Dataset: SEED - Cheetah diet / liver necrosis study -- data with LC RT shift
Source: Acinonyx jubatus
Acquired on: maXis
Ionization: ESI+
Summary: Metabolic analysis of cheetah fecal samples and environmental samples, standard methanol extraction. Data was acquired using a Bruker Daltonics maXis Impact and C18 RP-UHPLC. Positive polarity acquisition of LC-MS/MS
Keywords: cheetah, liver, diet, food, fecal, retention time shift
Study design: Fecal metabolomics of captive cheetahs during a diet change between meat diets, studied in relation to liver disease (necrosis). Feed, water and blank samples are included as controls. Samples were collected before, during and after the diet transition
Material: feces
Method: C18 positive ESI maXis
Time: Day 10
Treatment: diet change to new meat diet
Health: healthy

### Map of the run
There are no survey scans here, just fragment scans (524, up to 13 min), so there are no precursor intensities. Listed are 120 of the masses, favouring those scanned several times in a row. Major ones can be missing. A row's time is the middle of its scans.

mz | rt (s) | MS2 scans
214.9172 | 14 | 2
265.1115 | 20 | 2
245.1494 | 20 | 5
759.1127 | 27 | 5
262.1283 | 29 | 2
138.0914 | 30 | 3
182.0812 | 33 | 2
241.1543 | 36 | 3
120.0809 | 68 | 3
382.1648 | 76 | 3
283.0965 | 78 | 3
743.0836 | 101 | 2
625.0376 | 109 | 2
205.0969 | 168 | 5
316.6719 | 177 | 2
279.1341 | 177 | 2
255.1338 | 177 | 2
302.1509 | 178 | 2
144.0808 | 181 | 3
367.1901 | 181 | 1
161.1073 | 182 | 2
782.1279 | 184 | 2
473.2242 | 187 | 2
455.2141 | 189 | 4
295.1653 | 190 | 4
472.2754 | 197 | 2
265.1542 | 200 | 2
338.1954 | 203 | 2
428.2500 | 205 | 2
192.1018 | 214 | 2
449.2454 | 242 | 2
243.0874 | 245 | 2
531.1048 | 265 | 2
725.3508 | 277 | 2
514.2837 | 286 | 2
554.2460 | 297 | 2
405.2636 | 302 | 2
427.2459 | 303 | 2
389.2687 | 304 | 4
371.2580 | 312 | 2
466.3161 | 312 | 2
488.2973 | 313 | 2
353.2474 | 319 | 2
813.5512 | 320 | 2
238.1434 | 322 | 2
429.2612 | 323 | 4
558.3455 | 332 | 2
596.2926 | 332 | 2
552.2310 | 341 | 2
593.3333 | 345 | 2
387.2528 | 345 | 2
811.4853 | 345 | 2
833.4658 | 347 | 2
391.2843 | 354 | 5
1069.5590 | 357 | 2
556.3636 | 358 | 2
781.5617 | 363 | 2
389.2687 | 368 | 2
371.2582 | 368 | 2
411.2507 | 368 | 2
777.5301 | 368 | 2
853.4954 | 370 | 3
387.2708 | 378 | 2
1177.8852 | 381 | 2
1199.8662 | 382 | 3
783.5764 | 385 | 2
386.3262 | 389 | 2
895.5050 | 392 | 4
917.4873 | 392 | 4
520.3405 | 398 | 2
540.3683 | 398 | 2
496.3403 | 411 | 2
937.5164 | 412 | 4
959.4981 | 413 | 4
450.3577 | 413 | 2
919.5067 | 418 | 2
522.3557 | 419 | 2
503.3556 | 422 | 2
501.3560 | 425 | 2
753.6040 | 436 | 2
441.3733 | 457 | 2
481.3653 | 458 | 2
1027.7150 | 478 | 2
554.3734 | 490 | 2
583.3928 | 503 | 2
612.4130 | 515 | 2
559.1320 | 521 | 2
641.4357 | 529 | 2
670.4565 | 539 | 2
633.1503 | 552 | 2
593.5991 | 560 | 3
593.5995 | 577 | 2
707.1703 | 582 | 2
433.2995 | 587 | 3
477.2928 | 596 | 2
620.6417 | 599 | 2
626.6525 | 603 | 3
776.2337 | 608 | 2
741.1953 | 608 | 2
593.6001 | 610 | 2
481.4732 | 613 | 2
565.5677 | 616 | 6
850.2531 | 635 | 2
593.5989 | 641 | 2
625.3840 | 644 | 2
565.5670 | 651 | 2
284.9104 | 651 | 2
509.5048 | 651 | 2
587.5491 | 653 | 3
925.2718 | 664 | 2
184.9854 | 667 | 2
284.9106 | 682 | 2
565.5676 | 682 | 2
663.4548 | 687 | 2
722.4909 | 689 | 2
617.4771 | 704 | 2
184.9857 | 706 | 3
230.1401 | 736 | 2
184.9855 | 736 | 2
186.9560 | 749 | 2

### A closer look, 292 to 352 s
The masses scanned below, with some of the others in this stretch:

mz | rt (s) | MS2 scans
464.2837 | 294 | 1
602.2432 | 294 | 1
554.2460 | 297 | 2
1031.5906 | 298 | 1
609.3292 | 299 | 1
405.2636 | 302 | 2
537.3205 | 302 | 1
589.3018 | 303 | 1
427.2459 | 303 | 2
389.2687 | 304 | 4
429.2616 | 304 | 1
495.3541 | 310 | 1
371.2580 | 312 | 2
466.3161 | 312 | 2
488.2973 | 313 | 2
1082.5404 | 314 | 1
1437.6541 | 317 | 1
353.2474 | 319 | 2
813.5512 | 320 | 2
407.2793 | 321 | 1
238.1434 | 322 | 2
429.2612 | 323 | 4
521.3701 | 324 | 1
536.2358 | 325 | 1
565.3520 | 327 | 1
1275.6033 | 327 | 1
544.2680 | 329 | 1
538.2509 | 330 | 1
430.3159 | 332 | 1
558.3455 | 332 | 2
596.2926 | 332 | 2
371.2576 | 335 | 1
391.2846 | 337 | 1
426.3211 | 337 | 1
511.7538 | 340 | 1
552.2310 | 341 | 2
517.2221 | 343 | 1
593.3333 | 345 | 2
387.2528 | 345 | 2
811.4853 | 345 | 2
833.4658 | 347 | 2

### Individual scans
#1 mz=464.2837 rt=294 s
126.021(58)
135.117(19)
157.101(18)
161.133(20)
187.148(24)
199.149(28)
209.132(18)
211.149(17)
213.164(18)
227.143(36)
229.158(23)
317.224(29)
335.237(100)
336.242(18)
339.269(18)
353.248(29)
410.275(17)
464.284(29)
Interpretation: [M+H-2H2O]+ of C26H45NO6S; a weak lead is Taurochenodeoxycholic acid, CC(CCC(=O)NCCS(=O)(=O)O)C1CCC2C3C(O)CC4CC(O)CCC4(C)C3CCC12C or something close to it. Estimated probability 0.57.
Assigned peaks:
m/z 126.021 C2H8NO3S+
m/z 135.117 C10H15+
m/z 157.101 C12H13+
m/z 161.133 C12H17+
m/z 187.148 C14H19+
m/z 209.132 C16H17+
m/z 211.149 C16H19+
m/z 213.164 C16H21+
m/z 227.143 C16H19O+
m/z 229.158 C16H21O+
m/z 335.237 C24H31O+
m/z 339.269 C24H35O+
m/z 353.248 C24H33O2+
m/z 464.284 C26H42NO4S+ (precursor)

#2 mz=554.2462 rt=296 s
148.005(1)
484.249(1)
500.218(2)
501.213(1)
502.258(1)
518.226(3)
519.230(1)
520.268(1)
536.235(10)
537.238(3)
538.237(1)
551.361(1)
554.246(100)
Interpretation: Neutral losses: H2O to 536.235, 2 H2O to 518.226.

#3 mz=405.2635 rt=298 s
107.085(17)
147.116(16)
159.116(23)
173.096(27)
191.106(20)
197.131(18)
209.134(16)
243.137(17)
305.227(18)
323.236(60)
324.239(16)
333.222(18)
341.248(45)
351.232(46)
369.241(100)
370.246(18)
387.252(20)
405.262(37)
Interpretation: Likely formula C24H36O5 ([M+H]+, ion C24H37O5+). Estimated probability 0.95.
Chance of each structure for C24H36O5 [M+H]+:
0.09 7beta-hydroxy-3,12-dioxo-5beta-cholan-24-oate, CC(CCC(=O)O)C1CCC2C3C(O)CC4CC(=O)CCC4(C)C3CC(=O)C12C
0.04 3alpha-Hydroxy-11,12-dioxo-5beta-cholan-24-oic Acid, CC(CCC(=O)O)C1CCC2C3CCC4CC(O)CCC4(C)C3C(=O)C(=O)C12C
0.87 other
Assigned peaks:
m/z 107.085 C8H11+
m/z 147.116 C11H15+
m/z 173.096 C12H13O+
m/z 197.131 C15H17+
m/z 243.137 C16H19O2+
m/z 305.227 C23H29+
m/z 323.236 C23H31O+
m/z 333.222 C24H29O+
m/z 341.248 C23H33O2+ (loss of CH2O2 + H2O)
m/z 351.232 C24H31O2+ (loss of 3 H2O)
m/z 369.241 C24H33O3+ (loss of 2 H2O)
m/z 387.252 C24H35O4+ (loss of H2O)
m/z 405.262 C24H37O5+ (precursor)

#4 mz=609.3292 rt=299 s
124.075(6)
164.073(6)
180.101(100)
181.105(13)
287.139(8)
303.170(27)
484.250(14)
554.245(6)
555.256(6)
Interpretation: Likely formula C33H44N4O7 ([M+H]+, ion C33H45N4O7+). Estimated probability 0.86.
Assigned peaks:
m/z 124.075 C7H10NO+
m/z 180.101 C10H14NO2+
m/z 287.139 C16H19N2O3+
m/z 303.170 C17H23N2O3+
m/z 484.250 C31H34NO4+

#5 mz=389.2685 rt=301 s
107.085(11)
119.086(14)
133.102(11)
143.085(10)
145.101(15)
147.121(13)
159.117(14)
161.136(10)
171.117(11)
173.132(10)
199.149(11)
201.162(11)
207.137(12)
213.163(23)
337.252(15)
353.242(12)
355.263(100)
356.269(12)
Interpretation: Composition C24H37O4+; not identified further.

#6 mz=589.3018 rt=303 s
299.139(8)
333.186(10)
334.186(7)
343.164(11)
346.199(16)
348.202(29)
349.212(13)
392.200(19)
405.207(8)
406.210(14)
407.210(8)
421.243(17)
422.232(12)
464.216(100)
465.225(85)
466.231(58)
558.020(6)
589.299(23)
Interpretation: Likely formula C33H40N4O6 ([M+H]+, ion C33H41N4O6+). Estimated probability 0.86.
Chance of each structure for C33H40N4O6 [M+H]+:
0.13 CC=C1C(=CC2=NC(=Cc3[nH]c(CC4NC(=O)C(CC)=C4C)c(C)c3CCC(=O)O)C(CCC(=O)O)=C2C)NC(=O)C1C (in silico)
0.87 other
Assigned peaks:
m/z 299.139 C17H19N2O3+
m/z 333.186 C23H25O2+
m/z 343.164 C19H23N2O4+
m/z 346.199 C18H26N4O3+•
m/z 349.212 C19H29N2O4+
m/z 392.200 C28H26NO+
m/z 405.207 C26H29O4+
m/z 406.210 C21H30N2O6+•
m/z 421.243 C21H33N4O5+
m/z 422.232 C26H32NO4+
m/z 464.216 C26H30N3O5+
m/z 465.225 C26H31N3O5+•
m/z 589.299 C33H41N4O6+ (precursor)

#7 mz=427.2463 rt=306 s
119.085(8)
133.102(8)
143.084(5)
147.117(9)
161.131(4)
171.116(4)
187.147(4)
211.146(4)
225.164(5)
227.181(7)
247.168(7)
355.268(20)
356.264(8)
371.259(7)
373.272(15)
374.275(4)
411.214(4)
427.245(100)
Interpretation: Appears at about the same time as scan 3, and the two masses fit one molecule, C24H36O5, as [M+H]+ there and [M+Na]+ here. The ion is then C24H36NaO5+.

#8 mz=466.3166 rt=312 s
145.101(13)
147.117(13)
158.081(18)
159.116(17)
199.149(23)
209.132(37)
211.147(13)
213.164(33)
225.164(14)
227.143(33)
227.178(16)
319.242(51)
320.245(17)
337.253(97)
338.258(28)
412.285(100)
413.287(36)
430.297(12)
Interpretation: [M+H]+ of glycocholic acid (C26H43NO6); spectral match. C1(O)CC2C(C(O)CC3CC(O)CCC32C)C2CCC(C(C)CCC(=O)NCC(=O)O)C12C.
Assigned peaks:
m/z 145.101 C11H13+
m/z 147.117 C11H15+
m/z 158.081 C7H12NO3+
m/z 159.116 C12H15+
m/z 199.149 C15H19+
m/z 209.132 C16H17+
m/z 213.164 C16H21+
m/z 225.164 C17H21+
m/z 227.143 C16H19O+
m/z 227.178 C17H23+
m/z 319.242 C24H31+
m/z 337.253 C24H33O+
m/z 412.285 C26H38NO3+ (loss of 3 H2O)

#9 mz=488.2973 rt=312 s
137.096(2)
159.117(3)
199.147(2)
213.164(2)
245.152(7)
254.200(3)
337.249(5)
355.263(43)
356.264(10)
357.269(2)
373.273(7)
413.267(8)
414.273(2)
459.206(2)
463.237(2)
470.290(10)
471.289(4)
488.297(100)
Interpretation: Appears at about the same time as scan 8, and together they fit one molecule, C26H43NO6, as [M+H]+ there and [M+Na]+ here. Going by this scan only: Tentatively CC(CCC(=O)O)C1CCC2C3C(O)CC4CC(NCC(=O)O)CCC4(C)C3CC(O)C12C (C26H43NO6, [M+Na]+). Estimated probability 0.62.
Chance of each structure for C26H43NO6 [M+Na]+:
0.62 CC(CCC(=O)O)C1CCC2C3C(O)CC4CC(NCC(=O)O)CCC4(C)C3CC(O)C12C
0.06 CC(CCC(=O)O)C1CCC2C3C(O)CC4CC(O)CC(C(=O)CN)C4(C)C3CC(O)C12C
0.03 CC(CCC(=O)O)C1CCC2C3C(O)CC4CC(OC(=O)CN)CCC4(C)C3CC(O)C12C
0.29 other
Assigned peaks:
m/z 137.096 C9H13O+
m/z 159.117 C12H15+
m/z 213.164 C16H21+
m/z 245.152 C14H22NaO2+
m/z 337.249 C22H34NaO+
m/z 355.263 C24H35O2+
m/z 373.273 C24H37O3+
m/z 470.290 C26H41NNaO5+ (loss of H2O)
m/z 488.297 C26H43NNaO6+ (precursor)

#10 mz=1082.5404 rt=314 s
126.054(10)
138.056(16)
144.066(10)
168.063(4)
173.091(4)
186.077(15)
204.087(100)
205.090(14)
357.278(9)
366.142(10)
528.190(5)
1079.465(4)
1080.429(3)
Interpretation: Tentative composition C50H84NO24+. Another ion of the same compound would help confirm this. Estimated probability 0.67.
Assigned peaks:
m/z 144.066 C6H10NO3+
m/z 204.087 C8H14NO5+
m/z 357.278 C24H37O2+

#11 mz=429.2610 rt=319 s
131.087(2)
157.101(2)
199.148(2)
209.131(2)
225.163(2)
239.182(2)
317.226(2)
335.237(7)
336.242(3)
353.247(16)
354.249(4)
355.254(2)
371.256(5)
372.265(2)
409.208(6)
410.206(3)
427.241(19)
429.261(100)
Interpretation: Composition C24H38NaO5+; not identified further.

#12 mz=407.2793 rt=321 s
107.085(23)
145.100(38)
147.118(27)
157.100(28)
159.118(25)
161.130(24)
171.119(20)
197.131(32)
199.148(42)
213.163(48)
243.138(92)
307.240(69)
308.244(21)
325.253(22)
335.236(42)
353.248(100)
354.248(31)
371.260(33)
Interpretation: Composition C24H39O5+; not identified further. A better scan would help confirm this.

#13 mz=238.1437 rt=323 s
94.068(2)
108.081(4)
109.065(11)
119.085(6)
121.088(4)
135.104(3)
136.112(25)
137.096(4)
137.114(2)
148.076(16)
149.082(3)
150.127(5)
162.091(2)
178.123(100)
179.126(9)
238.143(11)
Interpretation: Likely formula C13H19NO3 ([M+H]+, ion C13H20NO3+). Estimated probability 0.86.
Assigned peaks:
m/z 108.081 C7H10N+
m/z 109.065 C7H9O+
m/z 119.085 C9H11+
m/z 136.112 C9H14N+
m/z 137.096 C9H13O+
m/z 148.076 C9H10NO+ (loss of C4H10O2)
m/z 150.127 C10H16N+ (loss of C3H4O3)
m/z 178.123 C11H16NO+ (loss of C2H4O2)
m/z 238.143 C13H20NO3+ (precursor)

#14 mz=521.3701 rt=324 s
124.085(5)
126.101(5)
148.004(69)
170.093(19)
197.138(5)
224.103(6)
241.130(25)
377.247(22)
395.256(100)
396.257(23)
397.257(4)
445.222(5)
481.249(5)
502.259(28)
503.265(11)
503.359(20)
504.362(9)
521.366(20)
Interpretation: Composition C28H49N4O5+; not identified further. A better scan would help confirm this.

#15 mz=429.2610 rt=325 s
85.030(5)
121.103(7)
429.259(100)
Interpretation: Composition C24H38NaO5+; not identified further. A better scan would help confirm this.

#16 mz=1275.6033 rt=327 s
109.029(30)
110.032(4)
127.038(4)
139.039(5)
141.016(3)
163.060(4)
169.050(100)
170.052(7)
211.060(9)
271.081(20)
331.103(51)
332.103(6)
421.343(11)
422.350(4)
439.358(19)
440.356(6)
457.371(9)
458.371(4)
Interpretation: Likely Soyasaponin Af, CC(=O)OCC1OC(OC2C(O)COC(OC3C(O)C(C)(C)CC4C5=CCC6C7(C)CCC(OC8OC(C(=O)O)C(O)C(O)C8OC8OC(CO)C(O)C(O)C8O)C(C)(CO)C7CCC6(C)C5(C)CCC43C)C2O)C(OC(C)=O)C(OC(C)=O)C1OC(C)=O or a close isomer (C61H94O28, [M+H]+). Estimated probability 0.78. Class: Organooxygen compounds.
Assigned peaks:
m/z 109.029 C6H5O2+
m/z 139.039 C7H7O3+
m/z 163.060 C6H11O5+
m/z 169.050 C8H9O4+
m/z 211.060 C10H11O5+
m/z 271.081 C12H15O7+
m/z 331.103 C14H19O9+
m/z 439.358 C30H47O2+

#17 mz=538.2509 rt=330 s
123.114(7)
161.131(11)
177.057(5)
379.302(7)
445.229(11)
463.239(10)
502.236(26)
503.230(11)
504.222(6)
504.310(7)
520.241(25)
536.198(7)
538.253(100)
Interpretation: Tentative composition C30H34F2N3O4+. A better scan would help confirm this.

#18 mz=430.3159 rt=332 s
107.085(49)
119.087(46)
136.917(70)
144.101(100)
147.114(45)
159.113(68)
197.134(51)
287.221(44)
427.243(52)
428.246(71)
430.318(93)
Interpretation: Tentative composition C23H44NO6+. A better scan would help confirm this.

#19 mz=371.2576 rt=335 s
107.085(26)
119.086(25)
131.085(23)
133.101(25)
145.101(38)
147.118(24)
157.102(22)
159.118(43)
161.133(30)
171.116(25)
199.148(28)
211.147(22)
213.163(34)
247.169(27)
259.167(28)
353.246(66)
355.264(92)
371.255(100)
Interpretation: Neutral losses: H2O to 353.246. Low-mass fragments fit 145.101 C11H13+, 133.101 C10H13+, 131.085 C10H11+, 119.086 C9H11+.

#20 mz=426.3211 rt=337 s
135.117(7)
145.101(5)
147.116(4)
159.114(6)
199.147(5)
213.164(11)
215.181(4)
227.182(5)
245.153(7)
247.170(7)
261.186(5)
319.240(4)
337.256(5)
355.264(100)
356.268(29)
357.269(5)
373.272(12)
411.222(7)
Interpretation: Likely cholic acid, CC(CCC(=O)O)C1CCC2C3C(O)CC4CC(O)CCC4(C)C3CC(O)C12C or a close isomer (C24H40O5, [M+NH4]+). Another ion of the same compound would help confirm this. Estimated probability 0.71.
Assigned peaks:
m/z 135.117 C10H15+
m/z 145.101 C11H13+
m/z 147.116 C11H15+
m/z 213.164 C16H21+
m/z 355.264 C24H35O2+

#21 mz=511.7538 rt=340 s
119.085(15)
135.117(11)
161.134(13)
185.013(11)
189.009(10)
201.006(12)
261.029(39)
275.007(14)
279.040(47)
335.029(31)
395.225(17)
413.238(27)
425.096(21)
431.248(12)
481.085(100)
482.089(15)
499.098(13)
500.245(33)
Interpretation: Low-mass fragments fit 135.117 C10H15+, 119.085 C9H11+.

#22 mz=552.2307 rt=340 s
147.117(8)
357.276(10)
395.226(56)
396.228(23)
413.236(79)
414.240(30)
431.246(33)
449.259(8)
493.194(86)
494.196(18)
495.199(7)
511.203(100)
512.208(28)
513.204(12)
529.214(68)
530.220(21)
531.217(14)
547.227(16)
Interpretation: Low-mass fragments fit 147.117 C11H15+.

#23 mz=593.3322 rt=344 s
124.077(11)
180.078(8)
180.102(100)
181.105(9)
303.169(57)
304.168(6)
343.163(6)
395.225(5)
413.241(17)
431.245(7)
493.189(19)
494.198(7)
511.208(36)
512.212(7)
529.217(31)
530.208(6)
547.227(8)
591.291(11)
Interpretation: Likely formula C33H44N4O6 ([M+H]+, ion C33H45N4O6+). A better scan would help confirm this. Estimated probability 0.87.
Chance of each structure for C33H44N4O6 [M+H]+:
0.38 Urobilinogen, CCC1=C(C)C(Cc2[nH]c(Cc3[nH]c(CC4NC(=O)C(C)=C4CC)c(C)c3CCC(=O)O)c(CCC(=O)O)c2C)NC1=O
0.12 CCC1=C(C)C(Cc2[nH]c(Cc3[nH]c(CC4NC(=O)C(CC)=C4C)c(C)c3CCC(=O)O)c(CCC(=O)O)c2C)NC1=O
0.50 other
Assigned peaks:
m/z 180.102 C10H14NO2+
m/z 303.169 C17H23N2O3+
m/z 431.245 C26H31N4O2+

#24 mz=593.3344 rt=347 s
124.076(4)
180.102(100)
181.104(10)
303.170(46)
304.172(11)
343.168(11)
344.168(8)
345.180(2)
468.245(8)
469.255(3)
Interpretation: Tentatively Urobilinogen, CCC1=C(C)C(Cc2[nH]c(Cc3[nH]c(CC4NC(=O)C(C)=C4CC)c(C)c3CCC(=O)O)c(CCC(=O)O)c2C)NC1=O (C33H44N4O6, [M+H]+). Estimated probability 0.65.
Chance of each structure for C33H44N4O6 [M+H]+:
0.65 Urobilinogen, CCC1=C(C)C(Cc2[nH]c(Cc3[nH]c(CC4NC(=O)C(C)=C4CC)c(C)c3CCC(=O)O)c(CCC(=O)O)c2C)NC1=O
0.06 CCC1=C(C)C(Cc2[nH]c(Cc3[nH]c(CC4NC(=O)C(CC)=C4C)c(C)c3CCC(=O)O)c(CCC(=O)O)c2C)NC1=O
0.29 other
Assigned peaks:
m/z 180.102 C10H14NO2+
m/z 303.170 C17H23N2O3+
m/z 343.168 C24H23O2+

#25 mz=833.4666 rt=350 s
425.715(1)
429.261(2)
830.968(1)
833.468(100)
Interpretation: Tentative composition C43H70NaO14+. A better scan would help confirm this.

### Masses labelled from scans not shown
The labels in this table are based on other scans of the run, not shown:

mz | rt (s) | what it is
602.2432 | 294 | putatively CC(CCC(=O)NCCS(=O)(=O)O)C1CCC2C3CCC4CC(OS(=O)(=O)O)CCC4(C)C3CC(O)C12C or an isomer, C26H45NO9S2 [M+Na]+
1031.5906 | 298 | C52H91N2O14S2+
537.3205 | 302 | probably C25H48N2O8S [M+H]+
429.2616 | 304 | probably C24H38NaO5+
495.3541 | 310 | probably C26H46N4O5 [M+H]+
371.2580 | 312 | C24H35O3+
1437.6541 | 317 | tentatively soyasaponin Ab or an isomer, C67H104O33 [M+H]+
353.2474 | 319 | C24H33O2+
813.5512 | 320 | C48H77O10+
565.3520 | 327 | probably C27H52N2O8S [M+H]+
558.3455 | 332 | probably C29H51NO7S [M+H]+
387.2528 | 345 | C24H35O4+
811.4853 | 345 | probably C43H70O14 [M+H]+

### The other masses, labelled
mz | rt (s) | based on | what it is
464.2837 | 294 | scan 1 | tentatively Taurochenodeoxycholic acid or an isomer, C26H45NO6S [M+H-2H2O]+
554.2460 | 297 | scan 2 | unknown
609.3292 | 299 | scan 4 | probably C33H44N4O7 [M+H]+
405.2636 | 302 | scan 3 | probably C24H36O5 [M+H]+
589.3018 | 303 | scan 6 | probably C33H40N4O6 [M+H]+
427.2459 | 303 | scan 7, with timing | probably [M+Na]+ of the molecule that gives 405.2636 (C24H36O5)
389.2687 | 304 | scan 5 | probably C24H37O4+
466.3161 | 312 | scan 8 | putatively glycocholic acid, C26H43NO6 [M+H]+
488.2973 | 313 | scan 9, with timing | tentatively CC(CCC(=O)O)C1CCC2C3C(O)CC4CC(NCC(=O)O)CCC4(C)C3CC(O)C12C, C26H43NO6 [M+Na]+, though it may just be [M+Na]+ of the molecule that gives 466.3161 (putatively glycocholic acid)
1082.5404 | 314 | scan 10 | tentatively C50H84NO24+
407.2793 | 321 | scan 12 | probably C24H39O5+
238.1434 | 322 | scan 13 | probably C13H19NO3 [M+H]+
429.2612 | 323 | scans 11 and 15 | probably C24H38NaO5+
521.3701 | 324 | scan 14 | probably C28H49N4O5+
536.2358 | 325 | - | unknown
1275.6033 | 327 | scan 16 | likely Soyasaponin Af or an isomer, C61H94O28 [M+H]+
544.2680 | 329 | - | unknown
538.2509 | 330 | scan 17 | tentatively C30H34F2N3O4+
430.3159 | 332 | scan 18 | tentatively C23H44NO6+
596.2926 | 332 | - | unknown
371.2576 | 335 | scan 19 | unknown
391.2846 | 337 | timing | probably [M+H-H2O]+ of the molecule that gives 426.3211 (likely cholic acid or an isomer)
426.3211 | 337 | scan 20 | likely cholic acid or an isomer, C24H40O5 [M+NH4]+
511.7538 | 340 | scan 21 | unknown
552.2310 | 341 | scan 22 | unknown
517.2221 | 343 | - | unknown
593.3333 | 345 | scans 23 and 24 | tentatively Urobilinogen, C33H44N4O6 [M+H]+
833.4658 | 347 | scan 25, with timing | probably [M+Na]+ of the molecule that gives 811.4853 (C43H70O14)

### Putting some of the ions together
- At 302 s, 2 masses probably come from one molecule, C24H36O5: 405.2636 [M+H]+ and 427.2459 [M+Na]+.
- At 337 s, 2 masses probably come from one molecule, likely cholic acid or an isomer (C24H40O5): 426.3211 [M+NH4]+ and 391.2846 [M+H-H2O]+.
- At 345 s, 2 masses probably come from one molecule, C43H70O14: 811.4853 [M+H]+ and 833.4658 [M+Na]+.